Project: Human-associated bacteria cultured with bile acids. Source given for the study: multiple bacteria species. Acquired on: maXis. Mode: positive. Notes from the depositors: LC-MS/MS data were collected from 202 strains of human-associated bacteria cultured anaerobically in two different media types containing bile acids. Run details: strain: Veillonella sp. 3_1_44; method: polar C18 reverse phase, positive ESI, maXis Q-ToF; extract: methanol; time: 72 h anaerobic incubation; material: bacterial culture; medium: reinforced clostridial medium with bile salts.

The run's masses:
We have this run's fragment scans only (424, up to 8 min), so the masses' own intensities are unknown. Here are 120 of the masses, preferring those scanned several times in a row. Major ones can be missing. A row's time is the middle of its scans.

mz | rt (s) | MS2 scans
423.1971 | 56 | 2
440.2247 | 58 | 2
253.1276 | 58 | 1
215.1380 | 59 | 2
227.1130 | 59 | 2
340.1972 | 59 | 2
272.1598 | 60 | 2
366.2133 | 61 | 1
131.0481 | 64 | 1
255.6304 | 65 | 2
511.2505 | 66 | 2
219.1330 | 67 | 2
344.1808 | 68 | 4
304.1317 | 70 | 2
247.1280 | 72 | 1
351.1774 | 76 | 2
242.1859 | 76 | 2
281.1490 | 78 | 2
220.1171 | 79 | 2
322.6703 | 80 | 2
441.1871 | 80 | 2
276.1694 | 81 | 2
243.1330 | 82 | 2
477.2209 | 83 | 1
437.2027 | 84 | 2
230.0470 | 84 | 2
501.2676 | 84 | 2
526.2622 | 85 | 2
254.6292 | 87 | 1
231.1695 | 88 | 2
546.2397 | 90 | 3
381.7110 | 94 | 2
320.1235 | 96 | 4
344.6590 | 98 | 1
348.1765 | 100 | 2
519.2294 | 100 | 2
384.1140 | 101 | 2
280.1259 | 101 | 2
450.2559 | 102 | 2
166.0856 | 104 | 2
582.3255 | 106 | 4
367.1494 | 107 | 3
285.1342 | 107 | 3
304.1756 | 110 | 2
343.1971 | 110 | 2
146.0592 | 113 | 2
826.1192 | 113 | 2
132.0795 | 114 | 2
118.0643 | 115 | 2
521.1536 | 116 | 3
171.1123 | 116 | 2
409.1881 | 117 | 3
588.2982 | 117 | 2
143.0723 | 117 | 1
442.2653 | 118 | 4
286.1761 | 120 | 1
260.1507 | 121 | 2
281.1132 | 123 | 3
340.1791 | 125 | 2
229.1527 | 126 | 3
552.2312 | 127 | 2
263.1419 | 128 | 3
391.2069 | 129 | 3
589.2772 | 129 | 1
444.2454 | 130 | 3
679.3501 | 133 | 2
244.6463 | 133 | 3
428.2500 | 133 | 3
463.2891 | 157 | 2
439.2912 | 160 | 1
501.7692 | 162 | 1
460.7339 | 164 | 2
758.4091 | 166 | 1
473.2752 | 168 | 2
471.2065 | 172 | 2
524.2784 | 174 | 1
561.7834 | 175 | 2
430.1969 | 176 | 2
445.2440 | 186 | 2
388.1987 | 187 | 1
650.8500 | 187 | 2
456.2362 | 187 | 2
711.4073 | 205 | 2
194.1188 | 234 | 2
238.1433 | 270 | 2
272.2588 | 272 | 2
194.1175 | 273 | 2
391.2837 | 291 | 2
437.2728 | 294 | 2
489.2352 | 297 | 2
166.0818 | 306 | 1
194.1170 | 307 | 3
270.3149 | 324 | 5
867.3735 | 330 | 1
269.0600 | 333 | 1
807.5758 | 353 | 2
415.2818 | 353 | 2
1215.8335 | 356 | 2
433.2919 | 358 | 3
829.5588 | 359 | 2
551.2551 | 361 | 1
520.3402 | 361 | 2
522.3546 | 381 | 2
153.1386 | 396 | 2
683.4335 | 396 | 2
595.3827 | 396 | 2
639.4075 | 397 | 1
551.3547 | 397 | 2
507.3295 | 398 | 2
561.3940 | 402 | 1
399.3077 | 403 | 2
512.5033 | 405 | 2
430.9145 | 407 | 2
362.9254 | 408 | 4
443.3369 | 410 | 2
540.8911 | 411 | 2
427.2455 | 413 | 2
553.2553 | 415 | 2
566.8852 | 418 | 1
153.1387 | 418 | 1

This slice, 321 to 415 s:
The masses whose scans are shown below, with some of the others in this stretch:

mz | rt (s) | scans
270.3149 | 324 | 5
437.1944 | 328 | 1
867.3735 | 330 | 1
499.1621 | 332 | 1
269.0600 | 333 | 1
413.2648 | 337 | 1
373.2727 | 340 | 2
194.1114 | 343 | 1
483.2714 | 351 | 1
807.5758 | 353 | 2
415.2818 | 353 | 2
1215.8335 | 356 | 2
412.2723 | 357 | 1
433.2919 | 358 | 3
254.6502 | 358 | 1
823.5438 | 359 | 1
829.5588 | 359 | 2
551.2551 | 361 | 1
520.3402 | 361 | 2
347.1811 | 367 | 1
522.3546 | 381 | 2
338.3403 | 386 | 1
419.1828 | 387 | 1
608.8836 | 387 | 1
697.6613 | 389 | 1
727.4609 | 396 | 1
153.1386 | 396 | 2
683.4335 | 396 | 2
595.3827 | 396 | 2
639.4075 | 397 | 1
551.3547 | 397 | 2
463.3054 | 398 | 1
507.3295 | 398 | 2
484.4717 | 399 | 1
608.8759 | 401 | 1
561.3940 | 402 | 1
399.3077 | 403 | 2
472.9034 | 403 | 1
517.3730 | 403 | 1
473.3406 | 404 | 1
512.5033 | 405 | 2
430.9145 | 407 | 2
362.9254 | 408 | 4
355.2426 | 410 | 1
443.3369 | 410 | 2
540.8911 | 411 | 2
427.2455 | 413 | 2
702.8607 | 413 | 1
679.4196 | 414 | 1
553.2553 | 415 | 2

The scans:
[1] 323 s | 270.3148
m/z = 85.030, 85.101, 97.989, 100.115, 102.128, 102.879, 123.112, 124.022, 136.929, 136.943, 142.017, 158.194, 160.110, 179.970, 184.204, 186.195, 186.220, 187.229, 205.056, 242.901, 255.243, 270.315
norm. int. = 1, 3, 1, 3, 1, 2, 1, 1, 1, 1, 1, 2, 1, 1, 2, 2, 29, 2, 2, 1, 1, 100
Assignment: Composition C18H40N+; not identified further. A better scan would help confirm this.

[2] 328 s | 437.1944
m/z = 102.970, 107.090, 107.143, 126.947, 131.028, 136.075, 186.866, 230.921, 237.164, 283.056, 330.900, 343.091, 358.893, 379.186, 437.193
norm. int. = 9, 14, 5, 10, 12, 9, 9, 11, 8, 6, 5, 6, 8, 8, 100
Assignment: Best ion formula, uncertain: C24H30NaO6+. A better scan would help confirm this.

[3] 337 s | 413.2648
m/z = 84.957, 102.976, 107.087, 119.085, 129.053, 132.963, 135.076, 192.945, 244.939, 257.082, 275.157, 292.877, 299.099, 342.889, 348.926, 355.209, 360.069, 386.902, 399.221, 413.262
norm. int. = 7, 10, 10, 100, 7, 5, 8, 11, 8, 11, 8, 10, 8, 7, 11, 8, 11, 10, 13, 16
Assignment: Tentatively 7alpha-hydroxy-3-oxo-5beta-cholan-24-oate, CC(CCC(=O)O)C1CCC2C3C(O)CC4CC(=O)CCC4(C)C3CCC12C or a related isomer (C24H38O4, [M+Na]+). A better scan would help confirm this.
Annotated peaks: 119.085 C9H11+; 129.053 C4H10NaO3+; 413.262 C24H38NaO4+ precursor
Possible structures for C24H38O4 [M+Na]+ (probability): 7alpha-hydroxy-3-oxo-5beta-cholan-24-oate, CC(CCC(=O)O)C1CCC2C3C(O)CC4CC(=O)CCC4(C)C3CCC12C 19%; CC(CCC(=O)O)C1CCC2C3CC(=O)C4CC(O)CCC4(C)C3CCC12C 12%; Apocholic acid, CC(CCC(=O)O)C1CCC2=C3CCC4CC(O)CCC4(C)C3CC(O)C21C 10%; 3beta-Hydroxy-11-oxo-5beta-cholan-24-oic Acid, CC(CCC(=O)O)C1CCC2C3CCC4CC(O)CCC4(C)C3C(=O)CC12C 5%; not listed 54%

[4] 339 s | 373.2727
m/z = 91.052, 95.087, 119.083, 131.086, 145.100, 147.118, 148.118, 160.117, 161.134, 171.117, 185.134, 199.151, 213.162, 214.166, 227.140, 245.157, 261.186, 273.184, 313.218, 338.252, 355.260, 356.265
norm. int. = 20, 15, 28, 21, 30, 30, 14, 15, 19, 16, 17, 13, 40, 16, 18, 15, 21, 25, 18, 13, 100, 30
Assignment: Composition C24H37O3+; not identified further.

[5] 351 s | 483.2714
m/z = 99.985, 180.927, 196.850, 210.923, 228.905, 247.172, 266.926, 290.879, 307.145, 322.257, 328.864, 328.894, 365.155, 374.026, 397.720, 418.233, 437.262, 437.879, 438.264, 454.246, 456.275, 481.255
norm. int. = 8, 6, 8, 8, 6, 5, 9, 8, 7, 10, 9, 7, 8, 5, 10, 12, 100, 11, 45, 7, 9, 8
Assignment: Ranked ion formulas (unconfirmed): C24H39N2O8+ 0.21. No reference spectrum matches.

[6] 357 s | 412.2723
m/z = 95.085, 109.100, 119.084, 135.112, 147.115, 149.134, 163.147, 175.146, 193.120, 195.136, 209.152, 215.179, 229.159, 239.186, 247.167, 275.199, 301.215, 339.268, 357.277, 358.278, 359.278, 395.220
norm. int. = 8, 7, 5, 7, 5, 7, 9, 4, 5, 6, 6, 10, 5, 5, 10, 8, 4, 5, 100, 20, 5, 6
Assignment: Best ion formula, uncertain: C22H38NO6+. A better scan would help confirm this. Some main peaks are unassigned, so the spectrum may be mixed.

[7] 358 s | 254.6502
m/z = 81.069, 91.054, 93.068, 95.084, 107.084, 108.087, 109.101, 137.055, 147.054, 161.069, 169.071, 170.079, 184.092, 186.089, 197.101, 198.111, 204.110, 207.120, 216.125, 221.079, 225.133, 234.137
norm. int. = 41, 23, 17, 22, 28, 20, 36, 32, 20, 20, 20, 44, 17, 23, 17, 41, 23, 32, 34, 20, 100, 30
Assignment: Formula: undetermined. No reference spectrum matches.

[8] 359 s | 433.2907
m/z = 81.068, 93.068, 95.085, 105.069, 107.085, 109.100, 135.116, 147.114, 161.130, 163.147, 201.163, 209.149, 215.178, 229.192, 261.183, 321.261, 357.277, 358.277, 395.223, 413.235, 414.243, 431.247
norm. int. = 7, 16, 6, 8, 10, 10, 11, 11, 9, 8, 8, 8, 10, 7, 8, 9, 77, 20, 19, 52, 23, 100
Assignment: Best ion formula, uncertain: C24H42NaO5+. Another ion of the same compound would help confirm this. Some main peaks are unassigned, so the spectrum may be mixed.

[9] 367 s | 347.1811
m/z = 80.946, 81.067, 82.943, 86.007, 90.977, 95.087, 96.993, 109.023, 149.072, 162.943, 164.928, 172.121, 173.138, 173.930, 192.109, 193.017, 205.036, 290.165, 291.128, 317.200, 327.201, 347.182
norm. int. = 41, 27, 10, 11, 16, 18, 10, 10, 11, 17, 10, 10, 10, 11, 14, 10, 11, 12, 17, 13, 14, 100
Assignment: Formula: undetermined. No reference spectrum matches.

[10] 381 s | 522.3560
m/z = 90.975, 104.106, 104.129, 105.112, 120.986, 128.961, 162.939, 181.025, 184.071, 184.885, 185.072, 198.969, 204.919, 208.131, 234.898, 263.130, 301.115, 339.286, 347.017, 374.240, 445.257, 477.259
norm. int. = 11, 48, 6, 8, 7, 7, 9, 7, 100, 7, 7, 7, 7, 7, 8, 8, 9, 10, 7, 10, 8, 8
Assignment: Composition C26H53NO7P+; not identified further.

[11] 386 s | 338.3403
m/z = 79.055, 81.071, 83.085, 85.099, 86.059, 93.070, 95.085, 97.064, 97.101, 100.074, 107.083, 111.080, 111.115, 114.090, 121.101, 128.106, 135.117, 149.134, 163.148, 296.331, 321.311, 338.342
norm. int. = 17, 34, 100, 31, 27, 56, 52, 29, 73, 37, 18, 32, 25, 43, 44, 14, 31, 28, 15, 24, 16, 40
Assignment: Ion C22H44NO+, likely [M+H]+ of C22H43NO; structure open. Class: Fatty Acyls.
Annotated peaks: 79.055 C6H7+; 83.085 C6H11+; 93.070 C7H9+; 95.085 C7H11+; 97.064 C6H9O+; 97.101 C7H13+; 111.080 C7H11O+; 121.101 C9H13+; 135.117 C10H15+; 163.148 C12H19+; 296.331 C20H42N+ (loss of C2H2O); 338.342 C22H44NO+ precursor

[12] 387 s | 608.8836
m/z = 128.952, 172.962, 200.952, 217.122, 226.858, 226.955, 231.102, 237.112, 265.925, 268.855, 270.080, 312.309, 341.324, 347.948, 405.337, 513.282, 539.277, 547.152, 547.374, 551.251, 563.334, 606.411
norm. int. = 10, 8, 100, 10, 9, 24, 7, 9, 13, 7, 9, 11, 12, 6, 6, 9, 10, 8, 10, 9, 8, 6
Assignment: Likely inorganic or metal-containing ion. A better scan would help confirm this.

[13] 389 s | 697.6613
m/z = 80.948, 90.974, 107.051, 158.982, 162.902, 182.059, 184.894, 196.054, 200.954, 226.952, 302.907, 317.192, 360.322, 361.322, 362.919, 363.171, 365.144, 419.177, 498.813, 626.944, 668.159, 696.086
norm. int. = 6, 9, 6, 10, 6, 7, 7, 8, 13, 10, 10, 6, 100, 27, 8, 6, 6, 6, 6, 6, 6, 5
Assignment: Composition C44H86N2NaO2+; not identified further. A better scan would help confirm this.
Annotated peaks: 360.322 C22H43NNaO+

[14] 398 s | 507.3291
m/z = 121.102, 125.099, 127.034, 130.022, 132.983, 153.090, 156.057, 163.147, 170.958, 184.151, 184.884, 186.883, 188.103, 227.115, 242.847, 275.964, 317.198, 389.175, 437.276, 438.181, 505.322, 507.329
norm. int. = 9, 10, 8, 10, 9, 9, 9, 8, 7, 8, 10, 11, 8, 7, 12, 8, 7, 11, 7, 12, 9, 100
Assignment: Best ion formula, uncertain: C29H47O7+. A better scan would help confirm this.

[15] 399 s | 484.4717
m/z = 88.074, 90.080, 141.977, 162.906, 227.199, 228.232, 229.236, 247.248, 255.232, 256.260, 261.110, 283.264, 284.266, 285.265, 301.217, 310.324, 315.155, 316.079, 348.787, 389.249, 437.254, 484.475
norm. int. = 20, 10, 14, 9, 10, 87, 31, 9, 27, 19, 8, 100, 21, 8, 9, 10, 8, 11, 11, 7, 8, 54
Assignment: Best ion formula, uncertain: C30H62NO3+.
Annotated peaks: 228.232 C14H30NO+; 255.232 C16H31O2+; 283.264 C18H35O2+; 484.475 C30H62NO3+ precursor

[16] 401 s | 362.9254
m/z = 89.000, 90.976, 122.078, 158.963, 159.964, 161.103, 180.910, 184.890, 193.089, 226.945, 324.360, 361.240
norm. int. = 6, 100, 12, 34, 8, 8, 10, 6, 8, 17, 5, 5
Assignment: Likely salt cluster ion.

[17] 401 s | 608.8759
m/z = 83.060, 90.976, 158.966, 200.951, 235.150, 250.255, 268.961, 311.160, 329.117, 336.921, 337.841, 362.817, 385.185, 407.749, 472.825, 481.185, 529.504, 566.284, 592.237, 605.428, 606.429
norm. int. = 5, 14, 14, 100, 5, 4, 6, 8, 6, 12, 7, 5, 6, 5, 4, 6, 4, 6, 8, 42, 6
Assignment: Likely inorganic or metal-containing ion. A better scan would help confirm this.

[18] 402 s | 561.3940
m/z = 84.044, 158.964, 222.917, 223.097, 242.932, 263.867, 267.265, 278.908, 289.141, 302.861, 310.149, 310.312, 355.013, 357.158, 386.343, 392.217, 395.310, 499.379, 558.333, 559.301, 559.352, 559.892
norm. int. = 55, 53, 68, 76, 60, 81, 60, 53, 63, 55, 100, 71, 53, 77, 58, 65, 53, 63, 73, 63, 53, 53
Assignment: Best ion formula, uncertain: C28H58NaO9+. A better scan would help confirm this.

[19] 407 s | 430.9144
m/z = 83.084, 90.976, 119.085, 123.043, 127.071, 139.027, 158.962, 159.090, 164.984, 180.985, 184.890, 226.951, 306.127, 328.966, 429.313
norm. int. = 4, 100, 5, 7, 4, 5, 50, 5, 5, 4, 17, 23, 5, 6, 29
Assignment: Likely salt cluster ion.

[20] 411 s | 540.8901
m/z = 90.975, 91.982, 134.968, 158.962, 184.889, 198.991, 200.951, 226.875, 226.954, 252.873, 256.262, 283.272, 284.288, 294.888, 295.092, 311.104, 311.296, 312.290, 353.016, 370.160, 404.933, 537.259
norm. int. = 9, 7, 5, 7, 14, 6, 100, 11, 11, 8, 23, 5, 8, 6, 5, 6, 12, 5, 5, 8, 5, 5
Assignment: Likely inorganic or metal-containing ion. A better scan would help confirm this.

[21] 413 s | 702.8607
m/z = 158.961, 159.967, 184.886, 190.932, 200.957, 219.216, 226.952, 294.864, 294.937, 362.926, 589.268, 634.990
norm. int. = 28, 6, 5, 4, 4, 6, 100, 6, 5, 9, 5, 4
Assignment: Likely salt cluster ion. A better scan would help confirm this.

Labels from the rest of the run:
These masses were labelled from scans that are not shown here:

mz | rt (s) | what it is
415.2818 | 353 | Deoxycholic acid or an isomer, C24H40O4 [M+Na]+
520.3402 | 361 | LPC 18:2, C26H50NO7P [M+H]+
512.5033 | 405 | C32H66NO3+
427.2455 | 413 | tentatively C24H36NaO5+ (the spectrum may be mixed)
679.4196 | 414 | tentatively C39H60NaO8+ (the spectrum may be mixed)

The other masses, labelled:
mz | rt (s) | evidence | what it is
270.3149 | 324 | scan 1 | probably C18H40N+
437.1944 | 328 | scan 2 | tentatively C24H30NaO6+
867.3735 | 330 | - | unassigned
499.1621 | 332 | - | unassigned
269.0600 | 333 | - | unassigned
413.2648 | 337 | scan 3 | tentatively 7alpha-hydroxy-3-oxo-5beta-cholan-24-oate or an isomer, C24H38O4 [M+Na]+
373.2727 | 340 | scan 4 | probably C24H37O3+
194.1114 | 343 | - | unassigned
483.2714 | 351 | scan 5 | unassigned
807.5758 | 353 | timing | probably [2M+Na]+ of the molecule that gives 415.2818 (Deoxycholic acid or an isomer)
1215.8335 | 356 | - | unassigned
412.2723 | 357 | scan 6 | tentatively C22H38NO6+ (the spectrum may be mixed)
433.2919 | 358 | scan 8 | tentatively C24H42NaO5+ (the spectrum may be mixed)
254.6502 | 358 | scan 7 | unassigned
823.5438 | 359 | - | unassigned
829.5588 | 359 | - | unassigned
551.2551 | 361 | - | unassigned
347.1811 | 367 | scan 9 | unassigned
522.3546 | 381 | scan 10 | probably C26H53NO7P+
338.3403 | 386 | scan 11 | probably C22H43NO [M+H]+
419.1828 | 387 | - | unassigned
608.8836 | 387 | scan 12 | probably an inorganic or metal-containing ion
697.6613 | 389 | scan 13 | probably C44H86N2NaO2+
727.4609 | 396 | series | probably an ethoxylated polymer, in a series 44.026 Da apart in neutral mass
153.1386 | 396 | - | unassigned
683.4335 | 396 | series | probably an ethoxylated polymer, in a series 44.026 Da apart in neutral mass
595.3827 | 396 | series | probably an ethoxylated polymer, in a series 44.026 Da apart in neutral mass
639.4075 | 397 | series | probably an ethoxylated polymer, in a series 44.026 Da apart in neutral mass
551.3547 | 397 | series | probably an ethoxylated polymer, in a series 44.026 Da apart in neutral mass
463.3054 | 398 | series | probably an ethoxylated polymer, in a series 44.026 Da apart in neutral mass
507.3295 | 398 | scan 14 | tentatively C29H47O7+, in a PEG-type series, so probably a contaminant
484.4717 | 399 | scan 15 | tentatively C30H62NO3+
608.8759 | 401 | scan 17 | probably an inorganic or metal-containing ion
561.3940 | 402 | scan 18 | tentatively C28H58NaO9+
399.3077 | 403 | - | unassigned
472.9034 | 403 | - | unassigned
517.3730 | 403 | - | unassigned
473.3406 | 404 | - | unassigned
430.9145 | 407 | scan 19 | probably a salt cluster ion
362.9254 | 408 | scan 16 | probably a salt cluster ion
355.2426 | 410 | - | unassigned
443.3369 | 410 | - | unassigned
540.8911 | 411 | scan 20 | probably an inorganic or metal-containing ion
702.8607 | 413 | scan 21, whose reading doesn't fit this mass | unassigned
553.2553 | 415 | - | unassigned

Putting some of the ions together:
- At 353 s, 2 masses probably come from one molecule, Deoxycholic acid or an isomer (C24H40O4): 415.2818 [M+Na]+ and 807.5758 [2M+Na]+.